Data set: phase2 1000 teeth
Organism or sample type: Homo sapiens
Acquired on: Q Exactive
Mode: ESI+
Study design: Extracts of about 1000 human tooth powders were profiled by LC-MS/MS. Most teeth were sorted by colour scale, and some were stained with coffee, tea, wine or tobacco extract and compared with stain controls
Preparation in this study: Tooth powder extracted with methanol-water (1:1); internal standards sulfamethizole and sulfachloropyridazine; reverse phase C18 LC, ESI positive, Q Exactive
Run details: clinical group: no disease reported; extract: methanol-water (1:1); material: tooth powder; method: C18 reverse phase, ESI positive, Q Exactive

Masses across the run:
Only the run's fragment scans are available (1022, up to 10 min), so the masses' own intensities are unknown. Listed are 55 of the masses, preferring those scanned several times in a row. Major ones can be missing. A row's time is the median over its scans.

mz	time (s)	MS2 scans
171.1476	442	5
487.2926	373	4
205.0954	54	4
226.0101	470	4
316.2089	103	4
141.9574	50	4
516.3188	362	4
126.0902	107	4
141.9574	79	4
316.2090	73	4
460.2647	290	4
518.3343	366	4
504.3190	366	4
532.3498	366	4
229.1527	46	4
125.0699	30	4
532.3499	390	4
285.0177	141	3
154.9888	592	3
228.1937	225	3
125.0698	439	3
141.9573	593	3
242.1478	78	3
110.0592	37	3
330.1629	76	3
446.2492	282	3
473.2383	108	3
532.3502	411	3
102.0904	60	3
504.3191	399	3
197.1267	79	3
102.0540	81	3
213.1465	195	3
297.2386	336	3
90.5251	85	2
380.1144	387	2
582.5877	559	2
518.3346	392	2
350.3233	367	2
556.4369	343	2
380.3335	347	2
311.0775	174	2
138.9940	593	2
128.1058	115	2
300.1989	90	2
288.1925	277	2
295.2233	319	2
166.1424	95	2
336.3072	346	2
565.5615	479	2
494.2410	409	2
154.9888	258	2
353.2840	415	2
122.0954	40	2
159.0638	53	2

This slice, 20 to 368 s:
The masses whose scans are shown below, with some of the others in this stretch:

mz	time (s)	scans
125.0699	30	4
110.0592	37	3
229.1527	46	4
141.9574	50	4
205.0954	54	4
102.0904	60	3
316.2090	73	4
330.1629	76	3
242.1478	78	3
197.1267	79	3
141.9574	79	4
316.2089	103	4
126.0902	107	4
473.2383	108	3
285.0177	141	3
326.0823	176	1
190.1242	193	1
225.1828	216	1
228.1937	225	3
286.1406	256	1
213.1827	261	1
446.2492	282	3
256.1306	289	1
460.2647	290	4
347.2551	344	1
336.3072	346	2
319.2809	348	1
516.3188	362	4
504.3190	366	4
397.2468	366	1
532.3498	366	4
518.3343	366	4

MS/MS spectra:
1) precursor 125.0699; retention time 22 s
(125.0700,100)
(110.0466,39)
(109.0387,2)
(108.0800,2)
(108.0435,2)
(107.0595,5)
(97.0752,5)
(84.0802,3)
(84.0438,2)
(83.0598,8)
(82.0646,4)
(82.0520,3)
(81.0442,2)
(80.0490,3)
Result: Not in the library, but it fragments like 2-Ethyl-3-methylpyrazine, 9CI (CCc1nccnc1C) offset by +1.9793 = +O -CH2. Formula C6H8N2O, [M+H]+. Treat the relationship as a lead only.
Assigned peaks:
- 125.0700 = C6H9N2O+ (precursor)
- 110.0466 = C5H6N2O+•
- 109.0387 = C5H5N2O+ (loss of CH4)
- 108.0435 = C6H6NO+ (loss of NH3)
- 107.0595 = C6H7N2+ (loss of H2O)
- 84.0438 = C4H6NO+ (loss of C2H3N)
- 82.0646 = C5H8N+ (loss of HNCO)
- 81.0442 = C4H5N2+ (loss of C2H4O)
- 80.0490 = C5H6N+ (loss of CH3NO)

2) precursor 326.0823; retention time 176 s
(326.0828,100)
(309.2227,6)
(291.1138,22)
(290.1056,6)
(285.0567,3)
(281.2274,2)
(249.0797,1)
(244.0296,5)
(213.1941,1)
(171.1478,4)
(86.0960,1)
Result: Tentative: Midazolam (C18H13ClFN3, [M+H]+), C1(c2ccccc2F)=NCc2cnc(C)n2-c2ccc(Cl)cc21, or a close isomer.
Assigned peaks:
- 326.0828 = C18H14ClFN3+ (precursor)
- 291.1138 = C18H14FN3+•
- 290.1056 = C18H13FN3+ (loss of HCl)
- 285.0567 = C16H11ClFN2+ (loss of C2H3N)
- 249.0797 = C16H10FN2+ (loss of C2H4ClN)
- 244.0296 = C14H8ClFN+ (loss of C4H6N2)

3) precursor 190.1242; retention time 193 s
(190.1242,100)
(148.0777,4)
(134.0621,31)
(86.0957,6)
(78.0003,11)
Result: C9H20NOS+; most likely C9H19NOS as [M+H]+. No structure assigned. (p = 0.87).
Assigned peaks:
- 190.1242 = C9H20NOS+ (precursor)
- 148.0777 = C6H14NOS+ (loss of C3H6)
- 134.0621 = C5H12NOS+ (loss of C4H8)
- 86.0957 = C5H12N+
- 78.0003 = CH4NOS+

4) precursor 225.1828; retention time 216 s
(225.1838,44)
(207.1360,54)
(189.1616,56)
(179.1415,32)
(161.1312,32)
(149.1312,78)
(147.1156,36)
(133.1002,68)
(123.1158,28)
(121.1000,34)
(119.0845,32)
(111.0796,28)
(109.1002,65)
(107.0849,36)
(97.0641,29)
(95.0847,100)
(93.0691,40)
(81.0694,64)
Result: Composition C14H25O2+; not identified further. (p = 0.99).
Assigned peaks:
- 225.1838 = C14H25O2+ (precursor)
- 189.1616 = C14H21+ (loss of 2 H2O)
- 179.1415 = C12H19O+ (loss of C2H6O)
- 161.1312 = C12H17+
- 149.1312 = C11H17+ (loss of C3H8O2)
- 147.1156 = C11H15+
- 123.1158 = C9H15+
- 121.1000 = C9H13+
- 119.0845 = C9H11+
- 111.0796 = C7H11O+
- 109.1002 = C8H13+
- 107.0849 = C8H11+
- 97.0641 = C6H9O+
- 95.0847 = C7H11+
- 93.0691 = C7H9+
- 81.0694 = C6H9+

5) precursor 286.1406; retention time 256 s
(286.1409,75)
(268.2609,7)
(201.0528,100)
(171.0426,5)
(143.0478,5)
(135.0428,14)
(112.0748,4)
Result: Composition C17H20NO3+; not identified further. (p = 1.00).
Assigned peaks:
- 286.1409 = C17H20NO3+ (precursor)
- 201.0528 = C12H9O3+ (loss of C5H11N)
- 171.0426 = C11H7O2+
- 143.0478 = C10H7O+
- 135.0428 = C8H7O2+
- 112.0748 = C6H10NO+

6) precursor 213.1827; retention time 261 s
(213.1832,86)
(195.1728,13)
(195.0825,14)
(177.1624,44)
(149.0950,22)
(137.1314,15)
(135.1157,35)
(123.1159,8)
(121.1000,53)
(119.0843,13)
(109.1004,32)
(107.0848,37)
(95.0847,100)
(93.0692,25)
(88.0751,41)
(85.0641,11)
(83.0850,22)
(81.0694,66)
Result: C13H25O2+; most likely C13H24O2 as [M+H]+. No structure assigned. (p = 0.93).
Assigned peaks:
- 213.1832 = C13H25O2+ (precursor)
- 195.1728 = C13H23O+ (loss of H2O)
- 177.1624 = C13H21+ (loss of 2 H2O)
- 137.1314 = C10H17+ (loss of C3H8O2)
- 135.1157 = C10H15+
- 123.1159 = C9H15+ (loss of C4H10O2)
- 109.1004 = C8H13+
- 107.0848 = C8H11+
- 95.0847 = C7H11+
- 93.0692 = C7H9+
- 85.0641 = C5H9O+
- 83.0850 = C6H11+
- 81.0694 = C6H9+

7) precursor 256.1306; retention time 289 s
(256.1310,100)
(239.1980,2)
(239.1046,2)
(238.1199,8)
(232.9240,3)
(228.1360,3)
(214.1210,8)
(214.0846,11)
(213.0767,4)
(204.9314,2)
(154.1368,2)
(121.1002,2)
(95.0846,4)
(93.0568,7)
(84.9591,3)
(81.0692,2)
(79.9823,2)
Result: C16H18NO2+; most likely C16H17NO2 as [M+H]+. No structure assigned. (p = 0.84).
Assigned peaks:
- 256.1310 = C16H18NO2+ (precursor)
- 239.1046 = C16H15O2+ (loss of NH3)
- 238.1199 = C16H16NO+ (loss of H2O)
- 228.1360 = C15H18NO+ (loss of CO)
- 214.1210 = C14H16NO+ (loss of C2H2O)
- 214.0846 = C13H12NO2+ (loss of C3H6)
- 213.0767 = C13H11NO2+•
- 121.1002 = C9H13+
- 95.0846 = C7H11+
- 93.0568 = C6H7N+•
- 81.0692 = C6H9+

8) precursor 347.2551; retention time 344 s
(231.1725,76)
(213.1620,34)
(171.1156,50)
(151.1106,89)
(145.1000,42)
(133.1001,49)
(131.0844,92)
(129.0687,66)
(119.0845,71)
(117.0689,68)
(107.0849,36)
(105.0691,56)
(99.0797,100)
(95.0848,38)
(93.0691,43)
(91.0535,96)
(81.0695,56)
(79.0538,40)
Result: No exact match. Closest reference: FA 20:4;O ([M+H-H2O]+ 303.2319), shifted by +44.0262 (+C2H4O). Ion formula C22H35O3+. The scaffold is a hypothesis.
Assigned peaks:
- 231.1725 = C16H23O+
- 171.1156 = C13H15+
- 151.1106 = C10H15O+
- 145.1000 = C11H13+
- 133.1001 = C10H13+
- 131.0844 = C10H11+
- 129.0687 = C10H9+
- 119.0845 = C9H11+
- 117.0689 = C9H9+
- 107.0849 = C8H11+
- 105.0691 = C8H9+
- 99.0797 = C6H11O+
- 95.0848 = C7H11+
- 93.0691 = C7H9+
- 91.0535 = C7H7+
- 81.0695 = C6H9+
- 79.0538 = C6H7+

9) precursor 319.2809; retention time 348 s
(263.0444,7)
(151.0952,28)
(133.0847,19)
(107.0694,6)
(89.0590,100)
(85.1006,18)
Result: Composition C18H39O4+; not identified further. (p = 0.98).
Assigned peaks:
- 151.0952 = C6H15O4+
- 107.0694 = C4H11O3+
- 85.1006 = C6H13+

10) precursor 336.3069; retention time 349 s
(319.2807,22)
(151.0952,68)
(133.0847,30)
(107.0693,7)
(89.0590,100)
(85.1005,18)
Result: Likely Triethylene Glycol Monododecyl Ether, CCCCCCCCCCCCOCCOCCOCCO or a close isomer (C18H38O4, [M+NH4]+). (p = 0.72).
Assigned peaks:
- 319.2807 = C18H39O4+ (loss of NH3)
- 151.0952 = C6H15O4+
- 107.0693 = C4H11O3+
- 85.1005 = C6H13+

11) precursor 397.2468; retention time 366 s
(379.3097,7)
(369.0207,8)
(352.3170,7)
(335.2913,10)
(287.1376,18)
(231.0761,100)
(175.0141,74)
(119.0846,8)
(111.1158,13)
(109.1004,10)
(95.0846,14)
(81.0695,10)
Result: Composition C24H38KO2+; not identified further. Another ion of the same compound would help confirm this. (p = 0.95).
Assigned peaks:
- 287.1376 = C16H24KO2+
- 231.0761 = C12H16KO2+
- 175.0141 = C8H8KO2+
- 119.0846 = C9H11+
- 111.1158 = C8H15+
- 109.1004 = C8H13+
- 95.0846 = C7H11+
- 81.0695 = C6H9+

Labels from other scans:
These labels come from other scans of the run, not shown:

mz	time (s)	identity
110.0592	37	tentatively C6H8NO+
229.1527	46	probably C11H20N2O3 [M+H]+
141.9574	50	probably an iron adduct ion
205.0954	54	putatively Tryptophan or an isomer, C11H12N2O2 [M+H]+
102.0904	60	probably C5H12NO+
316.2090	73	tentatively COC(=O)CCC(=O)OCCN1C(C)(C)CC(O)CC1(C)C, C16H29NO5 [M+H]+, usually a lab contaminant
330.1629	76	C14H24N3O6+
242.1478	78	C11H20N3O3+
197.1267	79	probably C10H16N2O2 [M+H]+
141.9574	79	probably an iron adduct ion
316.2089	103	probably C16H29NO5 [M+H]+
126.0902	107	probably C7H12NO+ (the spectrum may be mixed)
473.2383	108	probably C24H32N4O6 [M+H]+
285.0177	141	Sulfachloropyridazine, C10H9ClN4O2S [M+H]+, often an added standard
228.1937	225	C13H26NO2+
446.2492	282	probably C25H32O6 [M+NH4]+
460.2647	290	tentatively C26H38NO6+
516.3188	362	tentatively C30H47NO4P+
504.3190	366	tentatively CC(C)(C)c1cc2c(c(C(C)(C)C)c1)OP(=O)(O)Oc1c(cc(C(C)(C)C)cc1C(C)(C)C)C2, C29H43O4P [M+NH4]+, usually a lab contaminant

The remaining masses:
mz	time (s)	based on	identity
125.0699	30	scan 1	probably C6H8N2O [M+H]+
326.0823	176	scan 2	tentatively Midazolam or an isomer, C18H13ClFN3 [M+H]+
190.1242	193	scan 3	probably C9H19NOS [M+H]+
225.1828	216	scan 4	C14H25O2+
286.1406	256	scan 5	C17H20NO3+
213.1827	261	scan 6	probably C13H24O2 [M+H]+
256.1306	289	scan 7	probably C16H17NO2 [M+H]+
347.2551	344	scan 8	C22H35O3+
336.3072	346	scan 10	likely Triethylene Glycol Monododecyl Ether or an isomer, C18H38O4 [M+NH4]+, usually a lab contaminant
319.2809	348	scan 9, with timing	probably [M+H]+ of the molecule that gives 336.3072 (likely Triethylene Glycol Monododecyl Ether or an isomer), usually a lab contaminant
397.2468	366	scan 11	probably C24H38KO2+
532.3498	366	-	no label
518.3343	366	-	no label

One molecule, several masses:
- At 346 s, 2 masses probably come from one molecule, likely Triethylene Glycol Monododecyl Ether or an isomer (C18H38O4), usually a lab contaminant: 336.3072 [M+NH4]+ and 319.2809 [M+H]+.